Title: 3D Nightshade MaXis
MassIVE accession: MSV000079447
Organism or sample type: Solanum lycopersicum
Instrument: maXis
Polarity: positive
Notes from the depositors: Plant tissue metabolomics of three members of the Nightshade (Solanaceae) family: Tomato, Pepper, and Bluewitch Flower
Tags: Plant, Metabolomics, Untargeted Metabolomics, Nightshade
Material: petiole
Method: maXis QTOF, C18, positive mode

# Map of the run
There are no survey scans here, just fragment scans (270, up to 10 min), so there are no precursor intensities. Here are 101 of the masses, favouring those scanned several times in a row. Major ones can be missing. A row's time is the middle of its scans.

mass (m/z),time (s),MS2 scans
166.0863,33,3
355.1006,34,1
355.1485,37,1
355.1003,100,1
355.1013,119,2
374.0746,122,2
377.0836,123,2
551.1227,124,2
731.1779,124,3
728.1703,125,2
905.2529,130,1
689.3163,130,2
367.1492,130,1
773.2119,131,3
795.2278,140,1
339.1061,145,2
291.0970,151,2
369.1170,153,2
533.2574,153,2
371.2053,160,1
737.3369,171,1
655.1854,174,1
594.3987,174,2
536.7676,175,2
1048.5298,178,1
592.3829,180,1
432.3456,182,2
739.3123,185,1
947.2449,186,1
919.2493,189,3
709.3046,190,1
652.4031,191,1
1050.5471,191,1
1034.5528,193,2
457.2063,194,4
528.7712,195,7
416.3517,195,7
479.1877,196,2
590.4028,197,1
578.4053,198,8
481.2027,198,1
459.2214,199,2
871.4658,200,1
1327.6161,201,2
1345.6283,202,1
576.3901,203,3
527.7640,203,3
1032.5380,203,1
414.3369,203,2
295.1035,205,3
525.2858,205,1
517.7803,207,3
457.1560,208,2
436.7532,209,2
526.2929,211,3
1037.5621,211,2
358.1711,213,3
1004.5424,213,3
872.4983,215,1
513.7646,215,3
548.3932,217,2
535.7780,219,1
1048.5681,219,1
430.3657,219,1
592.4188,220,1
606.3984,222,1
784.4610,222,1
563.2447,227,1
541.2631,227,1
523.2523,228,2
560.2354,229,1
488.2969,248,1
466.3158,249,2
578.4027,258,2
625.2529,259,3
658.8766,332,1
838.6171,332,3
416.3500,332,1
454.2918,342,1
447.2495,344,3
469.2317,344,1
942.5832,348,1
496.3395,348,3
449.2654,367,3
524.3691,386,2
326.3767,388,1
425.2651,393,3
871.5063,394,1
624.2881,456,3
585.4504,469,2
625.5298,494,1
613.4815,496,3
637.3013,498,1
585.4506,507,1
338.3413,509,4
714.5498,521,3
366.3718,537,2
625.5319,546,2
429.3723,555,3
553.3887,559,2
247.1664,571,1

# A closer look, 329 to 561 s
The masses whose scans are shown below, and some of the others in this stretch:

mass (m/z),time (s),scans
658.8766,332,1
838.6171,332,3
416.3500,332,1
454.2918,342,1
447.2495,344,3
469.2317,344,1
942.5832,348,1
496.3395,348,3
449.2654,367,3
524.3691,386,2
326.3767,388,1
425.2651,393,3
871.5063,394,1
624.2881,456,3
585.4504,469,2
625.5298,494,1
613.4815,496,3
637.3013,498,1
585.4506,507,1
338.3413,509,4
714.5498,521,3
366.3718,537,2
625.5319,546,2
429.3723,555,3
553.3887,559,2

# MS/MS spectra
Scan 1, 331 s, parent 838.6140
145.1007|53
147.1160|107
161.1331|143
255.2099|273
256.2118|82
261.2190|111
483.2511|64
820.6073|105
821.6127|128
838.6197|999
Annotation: Tentative composition C51H84NO8+.
Chance of each structure for C51H83NO8 [M+H]+:
- CCC=CCC=CCC=CCCCCCCCC(=O)OCC1OC(OC2CCC3(C)C(CCC4C3CCC3(C)C4CC4OC5(CCC(C)CN5)C(C)C43)C2)C(O)C(O)C1O (in silico), p=0.12
- other, p=0.88
Annotated peaks:
- 145.1007 C11H13+
- 147.1160 C11H15+
- 161.1331 C12H17+
- 255.2099 C19H27+
- 820.6073 C51H82NO7+ loss of H2O
- 821.6127 C51H83NO7+•
- 838.6197 C51H84NO8+ precursor

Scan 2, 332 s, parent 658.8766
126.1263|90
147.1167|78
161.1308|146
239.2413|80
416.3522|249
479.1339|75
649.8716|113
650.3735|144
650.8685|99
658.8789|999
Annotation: Small ions: 147.1167 C11H15+. No formula scored well. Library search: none.

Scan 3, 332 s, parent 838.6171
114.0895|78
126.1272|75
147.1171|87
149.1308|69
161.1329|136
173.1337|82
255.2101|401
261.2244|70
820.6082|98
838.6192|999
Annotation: Tentative composition C51H84NO8+.
Chance of each structure for C51H83NO8 [M+H]+:
- CCC=CCC=CCC=CCCCCCCCC(=O)OCC1OC(OC2CCC3(C)C(CCC4C3CCC3(C)C4CC4OC5(CCC(C)CN5)C(C)C43)C2)C(O)C(O)C1O (in silico), p=0.12
- other, p=0.88
Annotated peaks:
- 126.1272 C8H16N+
- 147.1171 C11H15+
- 161.1329 C12H17+
- 255.2101 C19H27+
- 820.6082 C51H82NO7+ loss of H2O
- 838.6192 C51H84NO8+ precursor

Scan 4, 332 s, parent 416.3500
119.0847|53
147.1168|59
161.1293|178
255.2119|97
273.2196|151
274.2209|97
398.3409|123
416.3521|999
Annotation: Likely Tomatidine, CC1CCC2(NC1)OC1CC3C4CCC5CC(O)CCC5(C)C4CCC3(C)C1C2C (C27H45NO2, [M+H]+). Likely class: Steroids and steroid derivatives.
Chance of each structure for C27H45NO2 [M+H]+:
- Tomatidine, CC1CCC2(NC1)OC1CC3C4CCC5CC(O)CCC5(C)C4CCC3(C)C1C2C, p=0.88
- other, p=0.12
Annotated peaks:
- 119.0847 C9H11+
- 147.1168 C11H15+
- 255.2119 C19H27+
- 273.2196 C19H29O+
- 398.3409 C27H44NO+ loss of H2O
- 416.3521 C27H46NO2+ precursor

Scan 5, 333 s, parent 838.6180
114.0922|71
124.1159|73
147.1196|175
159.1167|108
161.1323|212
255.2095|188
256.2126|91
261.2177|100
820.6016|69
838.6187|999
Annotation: Small ions: 161.1323 C12H17+, 159.1167 C12H15+, 114.0922 C6H12NO+. No formula scored well. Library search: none.

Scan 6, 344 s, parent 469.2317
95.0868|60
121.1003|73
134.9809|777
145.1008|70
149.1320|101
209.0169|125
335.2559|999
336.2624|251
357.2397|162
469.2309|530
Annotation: C22H39NaO7P+; most likely C22H39O7P as [M+Na]+. No structure assigned.
Annotated peaks:
- 121.1003 C9H13+
- 134.9809 CH5NaO4P+
- 145.1008 C11H13+
- 149.1320 C11H17+
- 469.2309 C22H39NaO7P+ precursor

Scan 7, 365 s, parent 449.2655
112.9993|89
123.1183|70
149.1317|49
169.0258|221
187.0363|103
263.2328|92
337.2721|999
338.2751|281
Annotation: [M+H]+ of C22H41O7P; a weak lead is CCCCCC=CCC=CCCCCCCCC(=O)OCC(O)COP(=O)(O)OC or something close to it. Likely class: Glycerophospholipids.
Annotated peaks:
- 112.9993 CH6O4P+
- 149.1317 C11H17+
- 169.0258 C4H10O5P+
- 187.0363 C4H12O6P+
- 337.2721 C21H37O3+

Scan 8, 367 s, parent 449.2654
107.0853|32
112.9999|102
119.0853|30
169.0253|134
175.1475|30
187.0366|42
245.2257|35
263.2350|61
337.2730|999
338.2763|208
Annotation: [M+H]+ of C22H41O7P; a weak lead is CCCCCC=CCC=CCCCCCCCC(=O)OCC(O)COP(=O)(O)OC or something close to it. Likely class: Glycerophospholipids.
Annotated peaks:
- 112.9999 CH6O4P+
- 169.0253 C4H10O5P+
- 187.0366 C4H12O6P+
- 337.2730 C21H37O3+

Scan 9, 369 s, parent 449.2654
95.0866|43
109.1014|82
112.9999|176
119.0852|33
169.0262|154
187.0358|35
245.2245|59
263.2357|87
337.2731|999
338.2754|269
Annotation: [M+H]+ of C22H41O7P; a weak lead is CCCCCC=CCC=CCCCCCCCC(=O)OCC(O)COP(=O)(O)OC or something close to it. Likely class: Glycerophospholipids.
Annotated peaks:
- 109.1014 C8H13+
- 112.9999 CH6O4P+
- 169.0262 C4H10O5P+
- 263.2357 C18H31O+
- 337.2731 C21H37O3+

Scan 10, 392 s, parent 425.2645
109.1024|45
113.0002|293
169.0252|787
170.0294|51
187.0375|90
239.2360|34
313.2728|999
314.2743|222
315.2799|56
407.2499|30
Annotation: [M+H]+ of C20H41O7P; a weak lead is CCCCCCCCCCCCCCCC(=O)OCC(O)COP(=O)(O)OC or something close to it. Likely class: Glycerophospholipids.
Annotated peaks:
- 113.0002 CH6O4P+
- 169.0252 C4H10O5P+
- 187.0375 C4H12O6P+
- 313.2728 C19H37O3+

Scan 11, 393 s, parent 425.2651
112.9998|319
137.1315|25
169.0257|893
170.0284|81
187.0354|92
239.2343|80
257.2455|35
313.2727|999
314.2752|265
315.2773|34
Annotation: [M+H]+ of C20H41O7P; a weak lead is CCCCCCCCCCCCCCCC(=O)OCC(O)COP(=O)(O)OC or something close to it. Likely class: Glycerophospholipids.
Annotated peaks:
- 112.9998 CH6O4P+
- 169.0257 C4H10O5P+
- 187.0354 C4H12O6P+
- 313.2727 C19H37O3+

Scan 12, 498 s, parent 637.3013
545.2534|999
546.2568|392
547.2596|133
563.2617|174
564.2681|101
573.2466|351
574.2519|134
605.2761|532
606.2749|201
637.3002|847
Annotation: C37H41N4O6+; most likely C37H40N4O6 as [M+H]+. No structure assigned. Likely class: Tetrapyrroles and derivatives.
Chance of each structure for C37H40N4O6 [M+H]+:
- C=Cc1c(C)c2cc3[nH]c(cc4nc(c(CC(=O)OC)c5nc(cc1[nH]2)C(C)=C5C(=O)OC)C(CCC(=O)OC)C4C)c(C)c3C=C, p=0.33
- C=Cc1cc2cc3[nH]c(cc4nc(cc5nc(cc1[nH]2)C(C)=C5CCC(=O)OC)C(CCC(=O)OC)=C4C)c(C)c3CCC(=O)OC, p=0.03
- other, p=0.64
Annotated peaks:
- 545.2534 C34H33N4O3+ loss of C3H8O3
- 563.2617 C34H35N4O4+ loss of C3H6O2
- 573.2466 C35H33N4O4+
- 605.2761 C36H37N4O5+ loss of CH4O
- 637.3002 C37H41N4O6+ precursor

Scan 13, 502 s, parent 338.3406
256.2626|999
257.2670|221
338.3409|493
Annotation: Likely N-cyclohexylhexadecanamide, CCCCCCCCCCCCCCCC(=O)NC1CCCCC1 or a close isomer (C22H43NO, [M+H]+). Likely class: Fatty Acyls.
Annotated peaks:
- 256.2626 C16H34NO+ loss of C6H10
- 338.3409 C22H44NO+ precursor

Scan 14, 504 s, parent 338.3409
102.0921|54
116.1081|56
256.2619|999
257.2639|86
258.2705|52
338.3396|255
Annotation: Likely N-cyclohexylhexadecanamide, CCCCCCCCCCCCCCCC(=O)NC1CCCCC1 or a close isomer (C22H43NO, [M+H]+). Likely class: Fatty Acyls.
Annotated peaks:
- 102.0921 C5H12NO+
- 256.2619 C16H34NO+ loss of C6H10
- 338.3396 C22H44NO+ precursor

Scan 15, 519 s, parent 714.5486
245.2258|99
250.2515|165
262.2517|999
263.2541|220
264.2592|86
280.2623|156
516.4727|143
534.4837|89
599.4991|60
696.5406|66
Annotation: A weak lead: HexCer 34:2;O3, C40H75NO9, [M+H]+.
Annotated peaks:
- 245.2258 C18H29+
- 250.2515 C17H32N+
- 262.2517 C18H32N+
- 280.2623 C18H34NO+
- 696.5406 C40H74NO8+ loss of H2O

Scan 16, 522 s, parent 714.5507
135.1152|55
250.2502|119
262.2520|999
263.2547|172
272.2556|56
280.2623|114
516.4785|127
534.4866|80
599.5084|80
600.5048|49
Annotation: A weak lead: HexCer 34:2;O3, C40H75NO9, [M+H]+.
Annotated peaks:
- 262.2520 C18H32N+
- 280.2623 C18H34NO+
- 516.4785 C34H62NO2+
- 534.4866 C34H64NO3+

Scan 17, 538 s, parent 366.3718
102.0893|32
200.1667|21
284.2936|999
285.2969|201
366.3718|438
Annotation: Likely N-cyclohexyloctadecanamide, CCCCCCCCCCCCCCCCCC(=O)NC1CCCCC1 or a close isomer (C24H47NO, [M+H]+). Likely class: Fatty Acyls.
Annotated peaks:
- 284.2936 C18H38NO+ loss of C6H10
- 366.3718 C24H48NO+ precursor

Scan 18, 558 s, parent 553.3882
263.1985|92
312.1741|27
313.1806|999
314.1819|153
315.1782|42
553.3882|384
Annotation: C30H58NaO5S+; most likely C30H58O5S as [M+Na]+. No structure assigned.
Chance of each structure for C30H58O5S [M+Na]+:
- Didodecyl 3,3'-sulphinylbispropionate, CCCCCCCCCCCCOC(=O)CC[S+]([O-])CCC(=O)OCCCCCCCCCCCC, p=0.37
- other, p=0.63
Annotated peaks:
- 263.1985 C15H28NaO2+
- 313.1806 C15H30NaO3S+
- 553.3882 C30H58NaO5S+ precursor

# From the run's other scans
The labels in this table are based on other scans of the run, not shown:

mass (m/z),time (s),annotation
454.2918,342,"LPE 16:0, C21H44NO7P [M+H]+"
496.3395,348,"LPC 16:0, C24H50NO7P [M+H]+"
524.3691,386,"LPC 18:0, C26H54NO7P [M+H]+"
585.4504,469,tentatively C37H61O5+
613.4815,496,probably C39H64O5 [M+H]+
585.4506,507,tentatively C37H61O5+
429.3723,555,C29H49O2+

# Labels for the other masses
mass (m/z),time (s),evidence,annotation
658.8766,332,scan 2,unknown
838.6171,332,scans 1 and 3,tentatively C51H84NO8+
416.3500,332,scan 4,"likely Tomatidine, C27H45NO2 [M+H]+"
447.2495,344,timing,probably [M+H]+ of the molecule that gives 469.2317 (C22H39O7P)
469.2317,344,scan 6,probably C22H39O7P [M+Na]+
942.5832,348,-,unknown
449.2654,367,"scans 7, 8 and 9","tentatively CCCCCC=CCC=CCCCCCCCC(=O)OCC(O)COP(=O)(O)OC or an isomer, C22H41O7P [M+H]+"
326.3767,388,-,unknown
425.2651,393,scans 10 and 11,"tentatively CCCCCCCCCCCCCCCC(=O)OCC(O)COP(=O)(O)OC or an isomer, C20H41O7P [M+H]+"
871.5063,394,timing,probably [2M+Na]+ of the molecule that gives 425.2651 (tentatively CCCCCCCCCCCCCCCC(=O)OCC(O)COP(=O)(O)OC or an isomer)
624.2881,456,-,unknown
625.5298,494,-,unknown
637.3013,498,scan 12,probably C37H40N4O6 [M+H]+
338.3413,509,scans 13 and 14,"likely N-cyclohexylhexadecanamide or an isomer, C22H43NO [M+H]+, usually a lab contaminant"
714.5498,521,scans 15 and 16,"tentatively HexCer 34:2;O3, C40H75NO9 [M+H]+"
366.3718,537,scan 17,"likely N-cyclohexyloctadecanamide or an isomer, C24H47NO [M+H]+, usually a lab contaminant"
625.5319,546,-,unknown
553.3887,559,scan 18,probably C30H58O5S [M+Na]+

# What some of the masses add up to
- At 344 s, 2 masses probably come from one molecule, C22H39O7P: 469.2317 [M+Na]+ and 447.2495 [M+H]+.
- At 393 s, 2 masses probably come from one molecule, tentatively CCCCCCCCCCCCCCCC(=O)OCC(O)COP(=O)(O)OC or an isomer (C20H41O7P): 425.2651 [M+H]+ and 871.5063 [2M+Na]+.